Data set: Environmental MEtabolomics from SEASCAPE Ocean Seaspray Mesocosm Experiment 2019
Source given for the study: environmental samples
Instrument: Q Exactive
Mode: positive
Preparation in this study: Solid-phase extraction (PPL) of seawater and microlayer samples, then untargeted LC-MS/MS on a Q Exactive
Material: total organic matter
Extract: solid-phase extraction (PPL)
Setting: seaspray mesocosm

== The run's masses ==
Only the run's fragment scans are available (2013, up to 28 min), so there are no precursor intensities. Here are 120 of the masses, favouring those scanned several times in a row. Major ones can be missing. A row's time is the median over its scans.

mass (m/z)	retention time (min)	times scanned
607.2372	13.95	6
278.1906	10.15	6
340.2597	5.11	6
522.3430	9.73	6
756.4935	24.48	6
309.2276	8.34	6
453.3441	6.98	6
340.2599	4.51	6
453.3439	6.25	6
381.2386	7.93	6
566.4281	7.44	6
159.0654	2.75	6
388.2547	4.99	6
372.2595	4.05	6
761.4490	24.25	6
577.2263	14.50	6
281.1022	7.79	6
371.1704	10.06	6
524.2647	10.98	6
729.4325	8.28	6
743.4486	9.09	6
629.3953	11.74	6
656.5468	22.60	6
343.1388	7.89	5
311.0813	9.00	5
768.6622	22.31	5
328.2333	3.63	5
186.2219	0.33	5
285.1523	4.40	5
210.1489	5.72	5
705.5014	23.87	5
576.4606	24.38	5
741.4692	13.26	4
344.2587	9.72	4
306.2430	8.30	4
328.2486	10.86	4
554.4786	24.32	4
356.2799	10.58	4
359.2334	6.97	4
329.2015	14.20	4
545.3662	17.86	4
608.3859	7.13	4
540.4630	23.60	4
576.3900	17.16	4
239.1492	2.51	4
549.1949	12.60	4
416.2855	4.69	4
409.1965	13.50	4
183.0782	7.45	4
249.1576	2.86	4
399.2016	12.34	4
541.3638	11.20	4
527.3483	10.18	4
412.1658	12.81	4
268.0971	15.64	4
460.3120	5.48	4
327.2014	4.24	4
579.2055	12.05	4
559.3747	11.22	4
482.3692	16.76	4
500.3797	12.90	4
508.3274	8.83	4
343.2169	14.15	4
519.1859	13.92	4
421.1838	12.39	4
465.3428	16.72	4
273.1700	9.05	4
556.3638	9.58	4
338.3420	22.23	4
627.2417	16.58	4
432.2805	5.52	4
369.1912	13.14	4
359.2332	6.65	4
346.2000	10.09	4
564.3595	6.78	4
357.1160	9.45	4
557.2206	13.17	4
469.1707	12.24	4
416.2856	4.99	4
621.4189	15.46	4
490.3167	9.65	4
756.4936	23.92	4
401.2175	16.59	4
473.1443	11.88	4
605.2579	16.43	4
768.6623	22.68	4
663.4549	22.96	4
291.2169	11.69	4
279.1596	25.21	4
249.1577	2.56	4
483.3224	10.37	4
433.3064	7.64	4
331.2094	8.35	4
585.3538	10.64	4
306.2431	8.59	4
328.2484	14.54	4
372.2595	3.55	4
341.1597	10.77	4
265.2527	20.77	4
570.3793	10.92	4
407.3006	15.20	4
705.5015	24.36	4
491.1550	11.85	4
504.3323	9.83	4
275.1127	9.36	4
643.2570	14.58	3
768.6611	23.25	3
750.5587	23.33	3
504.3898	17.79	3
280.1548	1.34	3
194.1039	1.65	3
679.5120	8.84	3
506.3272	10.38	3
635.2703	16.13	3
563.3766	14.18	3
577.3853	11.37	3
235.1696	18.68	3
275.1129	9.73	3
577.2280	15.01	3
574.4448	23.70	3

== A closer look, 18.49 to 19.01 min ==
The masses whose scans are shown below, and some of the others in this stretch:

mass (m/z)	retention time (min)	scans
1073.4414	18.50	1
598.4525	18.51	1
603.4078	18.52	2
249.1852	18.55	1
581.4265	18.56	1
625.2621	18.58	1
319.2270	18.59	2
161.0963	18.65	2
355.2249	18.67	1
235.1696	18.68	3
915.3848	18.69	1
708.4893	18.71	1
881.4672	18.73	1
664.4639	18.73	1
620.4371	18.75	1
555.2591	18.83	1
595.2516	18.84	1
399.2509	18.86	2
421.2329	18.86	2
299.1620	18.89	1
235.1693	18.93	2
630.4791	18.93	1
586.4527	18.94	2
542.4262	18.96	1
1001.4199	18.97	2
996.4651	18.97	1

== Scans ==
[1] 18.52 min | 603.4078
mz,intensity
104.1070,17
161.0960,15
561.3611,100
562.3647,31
C30H60NaO10+; most likely C30H60O10 as [M+Na]+. No structure assigned. Likely class: Organooxygen compounds. Another ion of the same compound would help confirm this.
Annotated peaks: 161.0960 C11H13O+; 561.3611 C27H54NaO10+

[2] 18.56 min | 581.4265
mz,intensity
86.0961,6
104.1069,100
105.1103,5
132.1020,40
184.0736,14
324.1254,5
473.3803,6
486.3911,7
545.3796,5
Elutes with scan 1, and the two masses fit one molecule, C30H60O10, as [M+Na]+ there and [M+H]+ here. So this ion is probably C30H61O10+.

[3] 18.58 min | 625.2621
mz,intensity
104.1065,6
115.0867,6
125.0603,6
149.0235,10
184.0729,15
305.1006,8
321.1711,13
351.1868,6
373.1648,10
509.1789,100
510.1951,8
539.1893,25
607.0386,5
C32H42NaO11+; most likely C32H42O11 as [M+Na]+. No structure assigned.
Annotated peaks: 125.0603 C7H9O2+; 149.0235 C8H5O3+; 305.1006 C14H18NaO6+; 373.1648 C21H25O6+; 509.1789 C26H30NaO9+; 539.1893 C27H32NaO10+

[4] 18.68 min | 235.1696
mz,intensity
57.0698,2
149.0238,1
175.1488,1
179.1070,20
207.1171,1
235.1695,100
C15H23O2+; most likely C15H22O2 as [M+H]+. No structure assigned.
Annotated peaks: 57.0698 C4H9+; 179.1070 C11H15O2+; 235.1695 precursor
Possible structures for C15H22O2 [M+H]+ (probability): butyl 4-tert-butylbenzoate, CCCCOC(=O)c1ccc(C(C)(C)C)cc1, p=26%; butan-2-yl 4-tert-butylbenzoate, CCC(C)OC(=O)c1ccc(C(C)(C)C)cc1, p=7%; none of these, p=67%

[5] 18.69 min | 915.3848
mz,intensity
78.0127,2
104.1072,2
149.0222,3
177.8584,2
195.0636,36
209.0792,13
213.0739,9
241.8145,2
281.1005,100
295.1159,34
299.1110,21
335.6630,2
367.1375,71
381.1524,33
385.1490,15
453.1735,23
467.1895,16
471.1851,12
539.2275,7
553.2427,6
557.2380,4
Tentative composition C41H64NaO21+.
Annotated peaks: 195.0636 C8H12NaO4+; 209.0792 C9H14NaO4+; 213.0739 C8H14NaO5+; 281.1005 C12H18NaO6+; 295.1159 C13H20NaO6+; 299.1110 C12H20NaO7+; 367.1375 C16H24NaO8+; 381.1524 C17H26NaO8+; 385.1490 C18H25O9+; 453.1735 C20H30NaO10+; 467.1895 C21H32NaO10+; 553.2427 C29H38NaO9+

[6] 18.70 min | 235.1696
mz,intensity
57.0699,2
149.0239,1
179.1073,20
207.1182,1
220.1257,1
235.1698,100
C15H23O2+; most likely C15H22O2 as [M+H]+. No structure assigned.
Annotated peaks: 57.0699 C4H9+; 179.1073 C11H15O2+; 235.1698 precursor
Possible structures for C15H22O2 [M+H]+ (probability): butyl 4-tert-butylbenzoate, CCCCOC(=O)c1ccc(C(C)(C)C)cc1, p=26%; butan-2-yl 4-tert-butylbenzoate, CCC(C)OC(=O)c1ccc(C(C)(C)C)cc1, p=8%; none of these, p=66%

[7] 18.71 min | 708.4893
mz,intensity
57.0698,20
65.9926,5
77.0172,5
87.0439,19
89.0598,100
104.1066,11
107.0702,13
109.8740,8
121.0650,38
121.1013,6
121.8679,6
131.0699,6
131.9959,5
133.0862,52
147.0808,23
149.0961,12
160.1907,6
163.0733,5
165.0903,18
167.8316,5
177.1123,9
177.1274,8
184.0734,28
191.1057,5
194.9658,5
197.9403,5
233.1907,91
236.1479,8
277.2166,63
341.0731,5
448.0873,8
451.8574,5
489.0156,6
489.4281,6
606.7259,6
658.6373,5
[M+NH4]+ of C36H66O12; best candidate, uncertain: Octoxynol-11, CC(C)(C)CC(C)(C)c1ccc(OCCOCCOCCOCCOCCOCCOCCOCCOCCOCCOCCO)cc1.
Annotated peaks: 57.0698 C4H9+; 87.0439 C4H7O2+; 89.0598 C4H9O2+; 107.0702 C4H11O3+; 121.0650 C8H9O+; 121.1013 C9H13+; 131.0699 C6H11O3+; 133.0862 C6H13O3+; 147.0808 C10H11O+; 149.0961 C10H13O+; 165.0903 C10H13O2+; 177.1123 C8H17O4+; 177.1274 C12H17O+; 233.1907 C16H25O+; 277.2166 C18H29O2+
Possible structures for C36H66O12 [M+NH4]+ (probability): Octoxynol-11, CC(C)(C)CC(C)(C)c1ccc(OCCOCCOCCOCCOCCOCCOCCOCCOCCOCCOCCO)cc1, p=53%; CCCCCCCCc1ccc(OCCOCCOCCOCCOCCOCCOCCOCCOCCOCCOCCO)cc1, p=8%; none of these, p=39%

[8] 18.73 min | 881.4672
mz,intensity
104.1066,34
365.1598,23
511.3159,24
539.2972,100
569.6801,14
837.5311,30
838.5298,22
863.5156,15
Tentative composition C47H70NaO14+. This scan alone may not settle the call.

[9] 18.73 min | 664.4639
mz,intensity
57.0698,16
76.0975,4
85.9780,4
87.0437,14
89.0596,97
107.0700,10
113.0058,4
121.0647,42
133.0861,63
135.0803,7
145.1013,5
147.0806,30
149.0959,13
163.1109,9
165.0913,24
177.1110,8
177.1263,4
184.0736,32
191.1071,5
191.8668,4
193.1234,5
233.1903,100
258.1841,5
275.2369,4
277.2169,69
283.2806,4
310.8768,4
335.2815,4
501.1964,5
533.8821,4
Fragments with one fitting formula: 165.0913 C10H13O2+, 149.0959 C10H13O+, 135.0803 C9H11O+, 133.0861 C6H13O3+, 121.0647 C8H9O+, 107.0700 C4H11O3+, 89.0596 C4H9O2+, 87.0437 C4H7O2+, 57.0698 C4H9+. No confident formula. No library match. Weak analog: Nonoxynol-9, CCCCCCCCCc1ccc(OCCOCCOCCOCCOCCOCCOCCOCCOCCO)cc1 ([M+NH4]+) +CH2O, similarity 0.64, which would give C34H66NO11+.

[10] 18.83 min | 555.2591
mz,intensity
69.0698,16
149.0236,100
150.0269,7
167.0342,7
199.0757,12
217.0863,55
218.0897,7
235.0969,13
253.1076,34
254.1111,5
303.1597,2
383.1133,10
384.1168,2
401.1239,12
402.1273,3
Tentative composition C31H39O9+. Another ion of the same compound would help confirm this.
Annotated peaks: 69.0698 C5H9+; 149.0236 C8H5O3+; 167.0342 C8H7O4+; 199.0757 C13H11O2+; 217.0863 C13H13O3+; 235.0969 C13H15O4+; 253.1076 C13H17O5+; 383.1133 C21H19O7+; 401.1239 C21H21O8+

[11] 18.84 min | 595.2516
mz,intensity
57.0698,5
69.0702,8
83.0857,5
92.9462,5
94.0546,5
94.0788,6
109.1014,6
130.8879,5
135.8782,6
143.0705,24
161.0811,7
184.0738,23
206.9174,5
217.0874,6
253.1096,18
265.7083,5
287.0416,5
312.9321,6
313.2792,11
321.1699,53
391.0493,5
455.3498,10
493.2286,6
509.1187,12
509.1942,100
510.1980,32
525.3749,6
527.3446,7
Tentative composition C31H40NaO10+. Another ion of the same compound would help confirm this.
Annotated peaks: 57.0698 C4H9+; 69.0702 C5H9+; 83.0857 C6H11+; 109.1014 C8H13+; 143.0705 C7H11O3+; 161.0811 C7H13O4+; 321.1699 C18H25O5+

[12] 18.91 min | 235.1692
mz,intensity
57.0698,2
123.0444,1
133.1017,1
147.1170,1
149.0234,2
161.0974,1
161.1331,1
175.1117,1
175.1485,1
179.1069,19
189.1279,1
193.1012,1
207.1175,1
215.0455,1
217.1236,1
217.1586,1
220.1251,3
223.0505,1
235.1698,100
[M+H]+ of C15H22O2; best candidate, uncertain: CCc1ccc(C(=O)OC(CC)C(C)C)cc1.
Annotated peaks: 57.0698 C4H9+; 133.1017 C10H13+; 161.1331 C12H17+; 179.1069 C11H15O2+; 189.1279 C13H17O+; 235.1698 precursor
Possible structures for C15H22O2 [M+H]+ (probability): CCc1ccc(C(=O)OC(CC)C(C)C)cc1, p=52%; none of these, p=48%

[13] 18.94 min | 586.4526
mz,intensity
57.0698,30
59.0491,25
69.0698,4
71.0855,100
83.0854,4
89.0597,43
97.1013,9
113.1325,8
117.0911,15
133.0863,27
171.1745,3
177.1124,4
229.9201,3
Tentatively CCCCCCCCCCCOCCOCCOCCOCCOCCOCCOCCOCCOCCO or a related isomer (C29H60O10, [M+NH4]+). Likely class: Organooxygen compounds.
Annotated peaks: 57.0698 C4H9+; 59.0491 C3H7O+; 69.0698 C5H9+; 71.0855 C5H11+; 89.0597 C4H9O2+; 97.1013 C7H13+; 113.1325 C8H17+; 117.0911 C6H13O2+; 133.0863 C6H13O3+; 177.1124 C8H17O4+

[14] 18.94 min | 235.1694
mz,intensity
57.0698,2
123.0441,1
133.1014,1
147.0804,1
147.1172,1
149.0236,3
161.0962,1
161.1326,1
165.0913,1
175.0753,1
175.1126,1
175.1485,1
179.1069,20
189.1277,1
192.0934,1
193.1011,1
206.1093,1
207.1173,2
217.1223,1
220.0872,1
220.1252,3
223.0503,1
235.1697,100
C15H23O2+; most likely C15H22O2 as [M+H]+. No structure assigned.
Annotated peaks: 57.0698 C4H9+; 161.0962 C11H13O+; 175.1126 C12H15O+; 175.1485 C13H19+; 179.1069 C11H15O2+; 235.1697 precursor
Possible structures for C15H22O2 [M+H]+ (probability): Petasol, C=C(C)C1CC2(C)C(=CC1=O)CCC(O)C2C, p=36%; none of these, p=64%

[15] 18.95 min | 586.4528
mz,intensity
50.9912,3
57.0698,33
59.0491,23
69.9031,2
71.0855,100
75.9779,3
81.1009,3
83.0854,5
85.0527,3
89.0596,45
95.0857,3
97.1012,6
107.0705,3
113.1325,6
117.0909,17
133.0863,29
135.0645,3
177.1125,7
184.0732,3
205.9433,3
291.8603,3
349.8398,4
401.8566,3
Tentatively CCCCCCCCCCCOCCOCCOCCOCCOCCOCCOCCOCCOCCO or a related isomer (C29H60O10, [M+NH4]+). Likely class: Organooxygen compounds.
Annotated peaks: 57.0698 C4H9+; 59.0491 C3H7O+; 71.0855 C5H11+; 83.0854 C6H11+; 89.0596 C4H9O2+; 97.1012 C7H13+; 113.1325 C8H17+; 117.0909 C6H13O2+; 133.0863 C6H13O3+; 177.1125 C8H17O4+

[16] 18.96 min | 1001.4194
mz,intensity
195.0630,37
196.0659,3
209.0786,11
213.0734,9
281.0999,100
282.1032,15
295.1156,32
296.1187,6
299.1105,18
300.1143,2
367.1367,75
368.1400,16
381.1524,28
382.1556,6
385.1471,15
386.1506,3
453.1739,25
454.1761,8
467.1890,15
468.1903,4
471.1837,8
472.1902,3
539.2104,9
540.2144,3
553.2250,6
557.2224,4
Tentative composition C45H70NaO23+.
Annotated peaks: 195.0630 C8H12NaO4+; 209.0786 C9H14NaO4+; 213.0734 C8H14NaO5+; 281.0999 C12H18NaO6+; 295.1156 C13H20NaO6+; 299.1105 C12H20NaO7+; 367.1367 C16H24NaO8+; 381.1524 C17H26NaO8+; 385.1471 C16H26NaO9+; 453.1739 C20H30NaO10+; 467.1890 C21H32NaO10+; 471.1837 C20H32NaO11+; 553.2250 C25H38NaO12+

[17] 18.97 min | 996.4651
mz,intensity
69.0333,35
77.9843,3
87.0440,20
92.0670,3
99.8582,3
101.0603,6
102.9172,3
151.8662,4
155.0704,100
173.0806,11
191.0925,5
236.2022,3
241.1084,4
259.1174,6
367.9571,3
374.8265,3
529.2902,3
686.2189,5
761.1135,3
Fragments with one fitting formula: 155.0704 C8H11O3+, 87.0440 C4H7O2+, 69.0333 C4H5O+. No confident formula. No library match.

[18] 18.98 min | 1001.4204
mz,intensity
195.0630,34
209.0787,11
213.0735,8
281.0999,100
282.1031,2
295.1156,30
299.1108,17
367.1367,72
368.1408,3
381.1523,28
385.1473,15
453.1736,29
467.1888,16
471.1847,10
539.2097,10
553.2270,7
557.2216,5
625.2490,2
Tentative composition C45H70NaO23+.
Annotated peaks: 195.0630 C8H12NaO4+; 209.0787 C9H14NaO4+; 213.0735 C8H14NaO5+; 281.0999 C12H18NaO6+; 295.1156 C13H20NaO6+; 299.1108 C12H20NaO7+; 367.1367 C16H24NaO8+; 381.1523 C17H26NaO8+; 385.1473 C16H26NaO9+; 453.1736 C20H30NaO10+; 467.1888 C21H32NaO10+; 471.1847 C20H32NaO11+

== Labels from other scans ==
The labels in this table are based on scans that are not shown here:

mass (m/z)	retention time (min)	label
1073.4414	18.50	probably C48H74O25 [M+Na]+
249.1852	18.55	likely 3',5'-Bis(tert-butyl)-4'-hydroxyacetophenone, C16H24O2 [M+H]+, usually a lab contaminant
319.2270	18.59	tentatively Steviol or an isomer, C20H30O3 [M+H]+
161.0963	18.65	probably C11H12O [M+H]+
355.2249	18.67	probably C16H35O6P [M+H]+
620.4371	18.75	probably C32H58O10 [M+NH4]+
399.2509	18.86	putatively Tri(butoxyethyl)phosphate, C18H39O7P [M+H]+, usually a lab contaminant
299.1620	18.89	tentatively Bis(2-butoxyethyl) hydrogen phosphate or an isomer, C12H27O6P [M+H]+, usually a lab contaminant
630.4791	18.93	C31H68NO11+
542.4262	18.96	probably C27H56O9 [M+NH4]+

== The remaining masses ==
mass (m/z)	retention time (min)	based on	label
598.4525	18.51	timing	probably [M+NH4]+ of the molecule that gives 603.4078 (C30H60O10)
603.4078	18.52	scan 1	probably C30H60O10 [M+Na]+
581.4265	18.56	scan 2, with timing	probably [M+H]+ of the molecule that gives 603.4078 (C30H60O10)
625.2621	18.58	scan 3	probably C32H42O11 [M+Na]+
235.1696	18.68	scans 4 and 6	probably C15H22O2 [M+H]+
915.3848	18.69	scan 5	tentatively C41H64NaO21+
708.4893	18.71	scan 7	tentatively Octoxynol-11, C36H66O12 [M+NH4]+, usually a lab contaminant
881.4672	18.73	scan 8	tentatively C47H70NaO14+
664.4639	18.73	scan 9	not assigned
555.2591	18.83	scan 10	tentatively C31H39O9+
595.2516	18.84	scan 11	tentatively C31H40NaO10+
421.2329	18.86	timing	probably [M+Na]+ of the molecule that gives 399.2509 (putatively Tri(butoxyethyl)phosphate), usually a lab contaminant
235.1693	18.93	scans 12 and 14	tentatively CCc1ccc(C(=O)OC(CC)C(C)C)cc1, C15H22O2 [M+H]+
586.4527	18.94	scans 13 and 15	tentatively CCCCCCCCCCCOCCOCCOCCOCCOCCOCCOCCOCCOCCO or an isomer, C29H60O10 [M+NH4]+, usually a lab contaminant
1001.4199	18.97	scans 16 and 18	tentatively C45H70NaO23+
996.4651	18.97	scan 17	not assigned

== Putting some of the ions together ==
- At 18.52 min, 3 masses probably come from one molecule, C30H60O10: 603.4078 [M+Na]+, 581.4265 [M+H]+ and 598.4525 [M+NH4]+.
- At 18.86 min, 2 masses probably come from one molecule, putatively Tri(butoxyethyl)phosphate (C18H39O7P), usually a lab contaminant: 399.2509 [M+H]+ and 421.2329 [M+Na]+.